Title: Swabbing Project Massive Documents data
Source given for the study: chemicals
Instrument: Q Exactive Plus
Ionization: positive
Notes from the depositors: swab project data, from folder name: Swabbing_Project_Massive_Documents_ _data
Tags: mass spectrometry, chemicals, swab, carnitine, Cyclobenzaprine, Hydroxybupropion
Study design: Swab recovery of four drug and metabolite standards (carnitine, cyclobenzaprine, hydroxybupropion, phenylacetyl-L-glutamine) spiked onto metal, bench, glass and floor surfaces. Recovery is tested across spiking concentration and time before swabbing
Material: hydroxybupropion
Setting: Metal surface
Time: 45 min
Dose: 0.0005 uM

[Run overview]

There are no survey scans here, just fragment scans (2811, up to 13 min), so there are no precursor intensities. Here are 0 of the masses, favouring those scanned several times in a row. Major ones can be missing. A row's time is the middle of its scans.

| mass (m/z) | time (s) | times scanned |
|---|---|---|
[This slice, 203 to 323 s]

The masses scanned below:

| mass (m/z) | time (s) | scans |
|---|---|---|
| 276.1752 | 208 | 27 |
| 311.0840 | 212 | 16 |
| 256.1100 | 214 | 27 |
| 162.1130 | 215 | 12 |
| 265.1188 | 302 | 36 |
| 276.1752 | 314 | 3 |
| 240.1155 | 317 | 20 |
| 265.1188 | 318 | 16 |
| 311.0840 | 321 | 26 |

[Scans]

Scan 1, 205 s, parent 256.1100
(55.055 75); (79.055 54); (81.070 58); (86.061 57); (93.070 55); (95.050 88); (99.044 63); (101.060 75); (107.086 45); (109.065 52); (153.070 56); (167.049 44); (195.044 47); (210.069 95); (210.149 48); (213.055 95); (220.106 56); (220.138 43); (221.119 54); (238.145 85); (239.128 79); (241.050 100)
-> Ion C13H19ClNO2+, likely [M+H]+ of C13H18ClNO2; structure open. This scan alone may not settle the call. (p = 0.71).
Structure candidates for C13H18ClNO2 [M+H]+, most likely first: hydroxybupropion, CC(NC(C)(C)CO)C(=O)c1cccc(Cl)c1 0.09; Radafaxine, CC1NC(C)(C)COC1(O)c1cccc(Cl)c1 0.08; not listed 0.83
Fragment ions: m/z 55.055 C4H7+; m/z 79.055 C6H7+; m/z 81.070 C6H9+; m/z 86.061 C4H8NO+; m/z 93.070 C7H9+; m/z 95.050 C6H7O+; m/z 99.044 C5H7O2+; m/z 101.060 C5H9O2+; m/z 107.086 C8H11+; m/z 109.065 C7H9O+; m/z 167.049 C9H10ClN+•; m/z 195.044 C10H10ClNO+•; m/z 210.069 C11H13ClNO+ loss of C2H6O; m/z 213.055 C10H12ClNO2+•

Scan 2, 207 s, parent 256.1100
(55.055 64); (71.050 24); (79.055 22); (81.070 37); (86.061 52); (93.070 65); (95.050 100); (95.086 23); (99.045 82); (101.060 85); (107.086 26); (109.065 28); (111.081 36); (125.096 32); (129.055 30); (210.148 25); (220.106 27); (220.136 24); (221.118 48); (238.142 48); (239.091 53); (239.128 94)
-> By mass alone: 107.086 C8H11+, 95.086 C7H11+, 93.070 C7H9+, 86.061 C4H8NO+, 81.070 C6H9+, 79.055 C6H7+, 71.050 C4H7O+, 55.055 C4H7+.

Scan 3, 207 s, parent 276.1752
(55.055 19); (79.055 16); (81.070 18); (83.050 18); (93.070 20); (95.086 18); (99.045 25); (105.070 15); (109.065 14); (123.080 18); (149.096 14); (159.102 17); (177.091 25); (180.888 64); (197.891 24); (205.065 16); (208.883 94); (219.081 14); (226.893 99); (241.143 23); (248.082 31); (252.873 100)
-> By mass alone: 105.070 C8H9+, 95.086 C7H11+, 93.070 C7H9+, 83.050 C5H7O+, 81.070 C6H9+, 79.055 C6H7+, 55.055 C4H7+.

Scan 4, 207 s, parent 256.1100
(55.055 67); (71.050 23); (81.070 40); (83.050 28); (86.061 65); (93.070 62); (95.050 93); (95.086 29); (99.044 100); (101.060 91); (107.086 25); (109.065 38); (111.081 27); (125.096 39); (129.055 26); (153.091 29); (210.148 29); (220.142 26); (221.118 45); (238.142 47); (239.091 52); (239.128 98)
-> By mass alone: 107.086 C8H11+, 95.086 C7H11+, 93.070 C7H9+, 86.061 C4H8NO+, 83.050 C5H7O+, 81.070 C6H9+, 71.050 C4H7O+, 55.055 C4H7+.

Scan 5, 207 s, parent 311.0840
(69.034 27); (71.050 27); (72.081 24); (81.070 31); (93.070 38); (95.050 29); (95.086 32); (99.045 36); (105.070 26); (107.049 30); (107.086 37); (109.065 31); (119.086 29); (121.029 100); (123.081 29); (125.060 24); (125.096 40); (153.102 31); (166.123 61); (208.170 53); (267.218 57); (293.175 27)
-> By mass alone: 119.086 C9H11+, 107.086 C8H11+, 105.070 C8H9+, 95.086 C7H11+, 93.070 C7H9+, 81.070 C6H9+, 72.081 C4H10N+, 71.050 C4H7O+, 69.034 C4H5O+.

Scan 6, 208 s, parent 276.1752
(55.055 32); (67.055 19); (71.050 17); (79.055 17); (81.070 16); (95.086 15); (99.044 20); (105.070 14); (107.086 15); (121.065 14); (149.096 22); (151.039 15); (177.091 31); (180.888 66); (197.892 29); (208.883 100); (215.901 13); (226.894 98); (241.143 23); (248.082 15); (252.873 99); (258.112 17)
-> By mass alone: 105.070 C8H9+, 95.086 C7H11+, 81.070 C6H9+, 79.055 C6H7+, 71.050 C4H7O+, 67.055 C5H7+, 55.055 C4H7+.

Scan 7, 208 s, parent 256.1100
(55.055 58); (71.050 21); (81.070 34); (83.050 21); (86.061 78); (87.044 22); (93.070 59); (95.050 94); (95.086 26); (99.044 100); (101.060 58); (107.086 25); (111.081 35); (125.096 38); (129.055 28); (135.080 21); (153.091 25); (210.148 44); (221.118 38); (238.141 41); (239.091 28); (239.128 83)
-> Tentative composition C13H19ClNO2+. This spectrum alone may not be enough to confirm it. (p = 0.62).
Fragment ions: m/z 55.055 C4H7+; m/z 71.050 C4H7O+; m/z 81.070 C6H9+; m/z 83.050 C5H7O+; m/z 86.061 C4H8NO+; m/z 87.044 C4H7O2+; m/z 93.070 C7H9+; m/z 95.050 C6H7O+; m/z 95.086 C7H11+; m/z 99.044 C5H7O2+; m/z 101.060 C5H9O2+; m/z 107.086 C8H11+; m/z 111.081 C7H11O+; m/z 125.096 C8H13O+; m/z 135.080 C9H11O+; m/z 153.091 C9H13O2+

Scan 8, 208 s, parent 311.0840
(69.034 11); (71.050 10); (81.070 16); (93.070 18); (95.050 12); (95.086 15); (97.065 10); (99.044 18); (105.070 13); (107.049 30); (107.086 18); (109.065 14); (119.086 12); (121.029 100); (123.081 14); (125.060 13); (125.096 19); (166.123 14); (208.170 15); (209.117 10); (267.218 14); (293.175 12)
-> By mass alone: 119.086 C9H11+, 107.086 C8H11+, 105.070 C8H9+, 95.086 C7H11+, 93.070 C7H9+, 81.070 C6H9+, 71.050 C4H7O+, 69.034 C4H5O+. Tentative formulas, best first: C18H16O3P+ 0.40; C19H16ClO2+ 0.38.

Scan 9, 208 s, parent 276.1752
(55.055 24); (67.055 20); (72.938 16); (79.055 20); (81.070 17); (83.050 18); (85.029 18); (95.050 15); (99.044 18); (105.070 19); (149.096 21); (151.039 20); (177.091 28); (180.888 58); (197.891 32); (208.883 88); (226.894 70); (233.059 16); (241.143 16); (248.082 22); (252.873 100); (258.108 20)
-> By mass alone: 105.070 C8H9+, 85.029 C4H5O2+, 83.050 C5H7O+, 81.070 C6H9+, 79.055 C6H7+, 67.055 C5H7+, 55.055 C4H7+.

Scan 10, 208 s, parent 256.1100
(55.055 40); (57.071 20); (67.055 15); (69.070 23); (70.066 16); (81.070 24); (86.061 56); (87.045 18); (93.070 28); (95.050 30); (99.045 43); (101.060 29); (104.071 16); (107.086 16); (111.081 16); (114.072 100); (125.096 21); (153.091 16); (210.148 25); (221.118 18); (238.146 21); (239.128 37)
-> By mass alone: 107.086 C8H11+, 104.071 C4H10NO2+, 93.070 C7H9+, 87.045 C4H7O2+, 86.061 C4H8NO+, 81.070 C6H9+, 70.066 C4H8N+, 69.070 C5H9+, 67.055 C5H7+, 57.071 C4H9+, 55.055 C4H7+.

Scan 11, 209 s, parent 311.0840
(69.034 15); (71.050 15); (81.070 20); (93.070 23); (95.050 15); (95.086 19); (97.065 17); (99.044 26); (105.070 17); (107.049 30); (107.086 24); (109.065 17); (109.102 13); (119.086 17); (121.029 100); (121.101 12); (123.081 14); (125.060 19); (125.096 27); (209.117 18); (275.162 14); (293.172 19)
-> By mass alone: 119.086 C9H11+, 109.102 C8H13+, 107.086 C8H11+, 105.070 C8H9+, 95.086 C7H11+, 93.070 C7H9+, 81.070 C6H9+, 71.050 C4H7O+, 69.034 C4H5O+. Tentative formulas, best first: C18H16O3P+ 0.41; C19H16ClO2+ 0.39.

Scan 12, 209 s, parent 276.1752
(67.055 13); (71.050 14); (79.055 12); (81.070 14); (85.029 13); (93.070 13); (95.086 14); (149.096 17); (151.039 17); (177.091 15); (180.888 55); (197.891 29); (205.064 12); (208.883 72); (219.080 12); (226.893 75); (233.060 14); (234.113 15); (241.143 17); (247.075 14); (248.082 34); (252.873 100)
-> By mass alone: 95.086 C7H11+, 93.070 C7H9+, 85.029 C4H5O2+, 81.070 C6H9+, 79.055 C6H7+, 71.050 C4H7O+, 67.055 C5H7+.

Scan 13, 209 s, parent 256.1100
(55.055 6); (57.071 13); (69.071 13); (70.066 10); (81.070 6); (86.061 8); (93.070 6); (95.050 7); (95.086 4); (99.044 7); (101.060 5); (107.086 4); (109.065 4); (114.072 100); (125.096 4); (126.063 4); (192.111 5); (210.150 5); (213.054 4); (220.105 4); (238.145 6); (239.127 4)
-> By mass alone: 93.070 C7H9+, 86.061 C4H8NO+, 81.070 C6H9+, 70.066 C4H8N+, 69.071 C5H9+, 57.071 C4H9+, 55.055 C4H7+.

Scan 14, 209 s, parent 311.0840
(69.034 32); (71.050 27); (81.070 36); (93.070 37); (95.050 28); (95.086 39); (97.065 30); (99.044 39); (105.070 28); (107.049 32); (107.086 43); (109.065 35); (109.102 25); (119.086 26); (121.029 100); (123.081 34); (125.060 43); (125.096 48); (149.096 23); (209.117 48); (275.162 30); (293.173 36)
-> By mass alone: 119.086 C9H11+, 109.102 C8H13+, 107.086 C8H11+, 105.070 C8H9+, 95.086 C7H11+, 93.070 C7H9+, 81.070 C6H9+, 71.050 C4H7O+, 69.034 C4H5O+.

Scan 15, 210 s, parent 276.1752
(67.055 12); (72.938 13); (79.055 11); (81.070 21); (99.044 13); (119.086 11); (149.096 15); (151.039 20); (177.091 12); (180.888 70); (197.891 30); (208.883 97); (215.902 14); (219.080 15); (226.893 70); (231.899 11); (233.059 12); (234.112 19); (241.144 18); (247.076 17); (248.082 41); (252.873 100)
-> By mass alone: 119.086 C9H11+, 81.070 C6H9+, 79.055 C6H7+, 67.055 C5H7+.

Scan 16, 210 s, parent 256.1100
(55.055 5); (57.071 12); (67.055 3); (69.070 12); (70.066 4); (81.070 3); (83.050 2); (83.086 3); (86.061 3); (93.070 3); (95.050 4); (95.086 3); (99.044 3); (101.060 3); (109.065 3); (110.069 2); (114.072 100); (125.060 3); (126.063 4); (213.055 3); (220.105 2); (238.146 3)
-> By mass alone: 69.070 C5H9+, 57.071 C4H9+, 55.055 C4H7+.

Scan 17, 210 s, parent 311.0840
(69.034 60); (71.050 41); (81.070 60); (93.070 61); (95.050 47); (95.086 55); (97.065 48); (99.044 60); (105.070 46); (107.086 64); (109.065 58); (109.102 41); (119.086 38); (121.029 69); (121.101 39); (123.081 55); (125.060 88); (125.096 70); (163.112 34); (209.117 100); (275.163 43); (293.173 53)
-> By mass alone: 119.086 C9H11+, 109.102 C8H13+, 107.086 C8H11+, 105.070 C8H9+, 95.086 C7H11+, 93.070 C7H9+, 81.070 C6H9+, 71.050 C4H7O+, 69.034 C4H5O+.

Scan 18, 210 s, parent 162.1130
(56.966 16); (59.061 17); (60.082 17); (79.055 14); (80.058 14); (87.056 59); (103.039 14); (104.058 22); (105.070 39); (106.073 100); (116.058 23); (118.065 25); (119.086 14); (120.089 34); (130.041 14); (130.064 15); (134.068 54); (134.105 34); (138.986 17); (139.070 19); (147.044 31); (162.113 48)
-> The ion is C7H16NO3+. Some main peaks are unassigned, so the spectrum may be mixed.

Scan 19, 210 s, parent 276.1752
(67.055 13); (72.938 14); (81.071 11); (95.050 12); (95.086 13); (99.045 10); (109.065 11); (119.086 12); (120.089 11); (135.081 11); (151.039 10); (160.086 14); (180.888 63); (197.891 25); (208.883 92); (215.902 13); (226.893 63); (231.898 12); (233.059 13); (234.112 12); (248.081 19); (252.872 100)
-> By mass alone: 119.086 C9H11+, 95.086 C7H11+, 81.071 C6H9+, 67.055 C5H7+.

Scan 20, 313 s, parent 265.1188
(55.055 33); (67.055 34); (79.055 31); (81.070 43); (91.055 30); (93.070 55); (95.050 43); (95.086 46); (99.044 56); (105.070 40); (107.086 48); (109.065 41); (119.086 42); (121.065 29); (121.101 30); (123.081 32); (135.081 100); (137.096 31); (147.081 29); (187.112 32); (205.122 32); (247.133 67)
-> Likely Phenylacetylglutamine, NC(=O)CCC(NC(=O)Cc1ccccc1)C(=O)O (C13H16N2O4, [M+H]+). (p = 0.75). Likely class: Carboxylic acids and derivatives. This scan alone may not settle the call.
Structure candidates for C13H16N2O4 [M+H]+, most likely first: Phenylacetylglutamine, NC(=O)CCC(NC(=O)Cc1ccccc1)C(=O)O 0.75; not listed 0.25
Fragment ions: m/z 55.055 C4H7+; m/z 67.055 C5H7+; m/z 79.055 C6H7+ (*c1ccccc1); m/z 81.070 C6H9+; m/z 91.055 C7H7+ benzyl/tropylium; m/z 93.070 C7H9+ (*Cc1ccccc1); m/z 95.050 C6H7O+; m/z 95.086 C7H11+; m/z 99.044 C5H7O2+; m/z 105.070 C8H9+; m/z 107.086 C8H11+; m/z 109.065 C7H9O+; m/z 119.086 C9H11+; m/z 121.065 C8H9O+ (*C(=O)Cc1ccccc1); m/z 123.081 C8H11O+; m/z 135.081 C9H11O+; m/z 137.096 C9H13O+; m/z 147.081 C10H11O+

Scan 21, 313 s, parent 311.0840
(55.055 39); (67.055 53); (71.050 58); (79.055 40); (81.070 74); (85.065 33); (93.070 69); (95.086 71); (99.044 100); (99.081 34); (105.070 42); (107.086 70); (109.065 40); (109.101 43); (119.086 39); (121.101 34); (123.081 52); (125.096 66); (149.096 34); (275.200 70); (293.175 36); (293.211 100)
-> By mass alone: 119.086 C9H11+, 109.101 C8H13+, 107.086 C8H11+, 105.070 C8H9+, 95.086 C7H11+, 93.070 C7H9+, 81.070 C6H9+, 79.055 C6H7+, 71.050 C4H7O+, 67.055 C5H7+, 55.055 C4H7+.

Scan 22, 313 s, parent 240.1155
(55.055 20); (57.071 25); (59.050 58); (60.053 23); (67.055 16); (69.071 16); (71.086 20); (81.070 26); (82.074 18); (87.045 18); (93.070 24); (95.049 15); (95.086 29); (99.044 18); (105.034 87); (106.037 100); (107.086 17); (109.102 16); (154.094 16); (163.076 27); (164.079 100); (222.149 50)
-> Tentative composition C13H19ClNO+. (p = 0.69). Likely class: Benzene and substituted derivatives. This scan alone may not settle the call.
Fragment ions: m/z 55.055 C4H7+; m/z 57.071 C4H9+; m/z 59.050 C3H7O+; m/z 67.055 C5H7+; m/z 69.071 C5H9+; m/z 71.086 C5H11+; m/z 81.070 C6H9+; m/z 93.070 C7H9+; m/z 95.049 C6H7O+; m/z 95.086 C7H11+; m/z 105.034 C7H5O+; m/z 107.086 C8H11+; m/z 109.102 C8H13+

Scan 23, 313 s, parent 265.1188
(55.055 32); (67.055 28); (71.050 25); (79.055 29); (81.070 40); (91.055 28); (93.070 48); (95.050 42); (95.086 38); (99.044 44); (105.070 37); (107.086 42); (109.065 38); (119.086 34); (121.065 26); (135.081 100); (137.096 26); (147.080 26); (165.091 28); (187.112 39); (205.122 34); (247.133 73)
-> Likely Phenylacetylglutamine, NC(=O)CCC(NC(=O)Cc1ccccc1)C(=O)O (C13H16N2O4, [M+H]+). (p = 0.75). Likely class: Carboxylic acids and derivatives. This scan alone may not settle the call.
Structure candidates for C13H16N2O4 [M+H]+, most likely first: Phenylacetylglutamine, NC(=O)CCC(NC(=O)Cc1ccccc1)C(=O)O 0.75; not listed 0.25
Fragment ions: m/z 55.055 C4H7+; m/z 67.055 C5H7+; m/z 71.050 C4H7O+; m/z 79.055 C6H7+ (*c1ccccc1); m/z 81.070 C6H9+; m/z 91.055 C7H7+ benzyl/tropylium; m/z 93.070 C7H9+ (*Cc1ccccc1); m/z 95.050 C6H7O+; m/z 95.086 C7H11+; m/z 99.044 C5H7O2+; m/z 105.070 C8H9+; m/z 107.086 C8H11+; m/z 109.065 C7H9O+; m/z 119.086 C9H11+; m/z 121.065 C8H9O+ (*C(=O)Cc1ccccc1); m/z 135.081 C9H11O+; m/z 137.096 C9H13O+; m/z 147.080 C10H11O+; m/z 165.091 C10H13O2+

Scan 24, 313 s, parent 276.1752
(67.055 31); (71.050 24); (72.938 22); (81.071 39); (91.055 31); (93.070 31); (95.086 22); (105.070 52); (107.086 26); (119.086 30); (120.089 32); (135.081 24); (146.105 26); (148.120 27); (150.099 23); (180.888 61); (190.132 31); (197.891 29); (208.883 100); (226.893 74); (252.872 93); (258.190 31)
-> Tentative composition C20H22N+. This scan alone may not settle the call.

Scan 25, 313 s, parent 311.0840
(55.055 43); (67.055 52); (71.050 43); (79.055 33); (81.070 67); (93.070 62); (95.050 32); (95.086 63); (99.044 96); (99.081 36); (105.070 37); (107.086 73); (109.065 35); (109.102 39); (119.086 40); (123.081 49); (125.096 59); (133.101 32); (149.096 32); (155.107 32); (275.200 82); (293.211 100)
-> By mass alone: 119.086 C9H11+, 109.102 C8H13+, 107.086 C8H11+, 105.070 C8H9+, 95.086 C7H11+, 93.070 C7H9+, 81.070 C6H9+, 79.055 C6H7+, 71.050 C4H7O+, 67.055 C5H7+, 55.055 C4H7+.

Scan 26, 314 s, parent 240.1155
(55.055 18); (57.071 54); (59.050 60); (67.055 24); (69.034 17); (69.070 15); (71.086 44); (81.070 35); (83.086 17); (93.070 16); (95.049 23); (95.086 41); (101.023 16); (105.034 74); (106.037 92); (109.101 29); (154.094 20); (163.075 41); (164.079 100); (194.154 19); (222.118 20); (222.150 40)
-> Tentative composition C13H19ClNO+. (p = 0.69). Likely class: Benzene and substituted derivatives. This scan alone may not settle the call.
Fragment ions: m/z 55.055 C4H7+; m/z 57.071 C4H9+; m/z 59.050 C3H7O+; m/z 67.055 C5H7+; m/z 69.034 C4H5O+; m/z 69.070 C5H9+; m/z 71.086 C5H11+; m/z 81.070 C6H9+; m/z 83.086 C6H11+; m/z 93.070 C7H9+; m/z 95.049 C6H7O+; m/z 95.086 C7H11+; m/z 105.034 C7H5O+; m/z 109.101 C8H13+

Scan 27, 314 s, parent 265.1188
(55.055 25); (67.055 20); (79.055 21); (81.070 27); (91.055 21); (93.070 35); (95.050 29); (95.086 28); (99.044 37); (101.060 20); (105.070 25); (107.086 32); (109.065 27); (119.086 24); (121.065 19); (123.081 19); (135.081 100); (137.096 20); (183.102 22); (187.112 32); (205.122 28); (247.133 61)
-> Likely Phenylacetylglutamine, NC(=O)CCC(NC(=O)Cc1ccccc1)C(=O)O (C13H16N2O4, [M+H]+). (p = 0.75). Likely class: Carboxylic acids and derivatives. This scan alone may not settle the call.
Structure candidates for C13H16N2O4 [M+H]+, most likely first: Phenylacetylglutamine, NC(=O)CCC(NC(=O)Cc1ccccc1)C(=O)O 0.75; not listed 0.25
Fragment ions: m/z 55.055 C4H7+; m/z 67.055 C5H7+; m/z 79.055 C6H7+ (*c1ccccc1); m/z 81.070 C6H9+; m/z 91.055 C7H7+ benzyl/tropylium; m/z 93.070 C7H9+ (*Cc1ccccc1); m/z 95.050 C6H7O+; m/z 95.086 C7H11+; m/z 99.044 C5H7O2+; m/z 101.060 C5H9O2+; m/z 105.070 C8H9+; m/z 107.086 C8H11+; m/z 109.065 C7H9O+; m/z 119.086 C9H11+; m/z 121.065 C8H9O+ (*C(=O)Cc1ccccc1); m/z 123.081 C8H11O+; m/z 135.081 C9H11O+; m/z 137.096 C9H13O+; m/z 183.102 C10H15O3+ loss of C3H2N2O

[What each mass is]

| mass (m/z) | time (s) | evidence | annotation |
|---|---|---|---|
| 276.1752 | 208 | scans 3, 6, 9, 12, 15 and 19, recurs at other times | unlabelled (perhaps background, or a peak's tail) |
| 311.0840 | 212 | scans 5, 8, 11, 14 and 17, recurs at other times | unlabelled (perhaps background, or a peak's tail) |
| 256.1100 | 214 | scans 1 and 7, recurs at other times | probably C13H18ClNO2 [M+H]+ (perhaps background, or a peak's tail) |
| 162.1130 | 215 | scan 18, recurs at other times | probably C7H16NO3+ (the spectrum may be mixed) (perhaps background, or a peak's tail) |
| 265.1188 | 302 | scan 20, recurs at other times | likely Phenylacetylglutamine, C13H16N2O4 [M+H]+ (perhaps background, or a peak's tail) |
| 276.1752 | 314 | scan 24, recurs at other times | tentatively C20H22N+ (perhaps background, or a peak's tail) |
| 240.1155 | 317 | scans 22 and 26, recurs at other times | tentatively C13H19ClNO+ (perhaps background, or a peak's tail) |
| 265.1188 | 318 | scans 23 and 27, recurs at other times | likely Phenylacetylglutamine, C13H16N2O4 [M+H]+ (perhaps background, or a peak's tail) |
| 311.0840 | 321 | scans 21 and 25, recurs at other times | unlabelled (perhaps background, or a peak's tail) |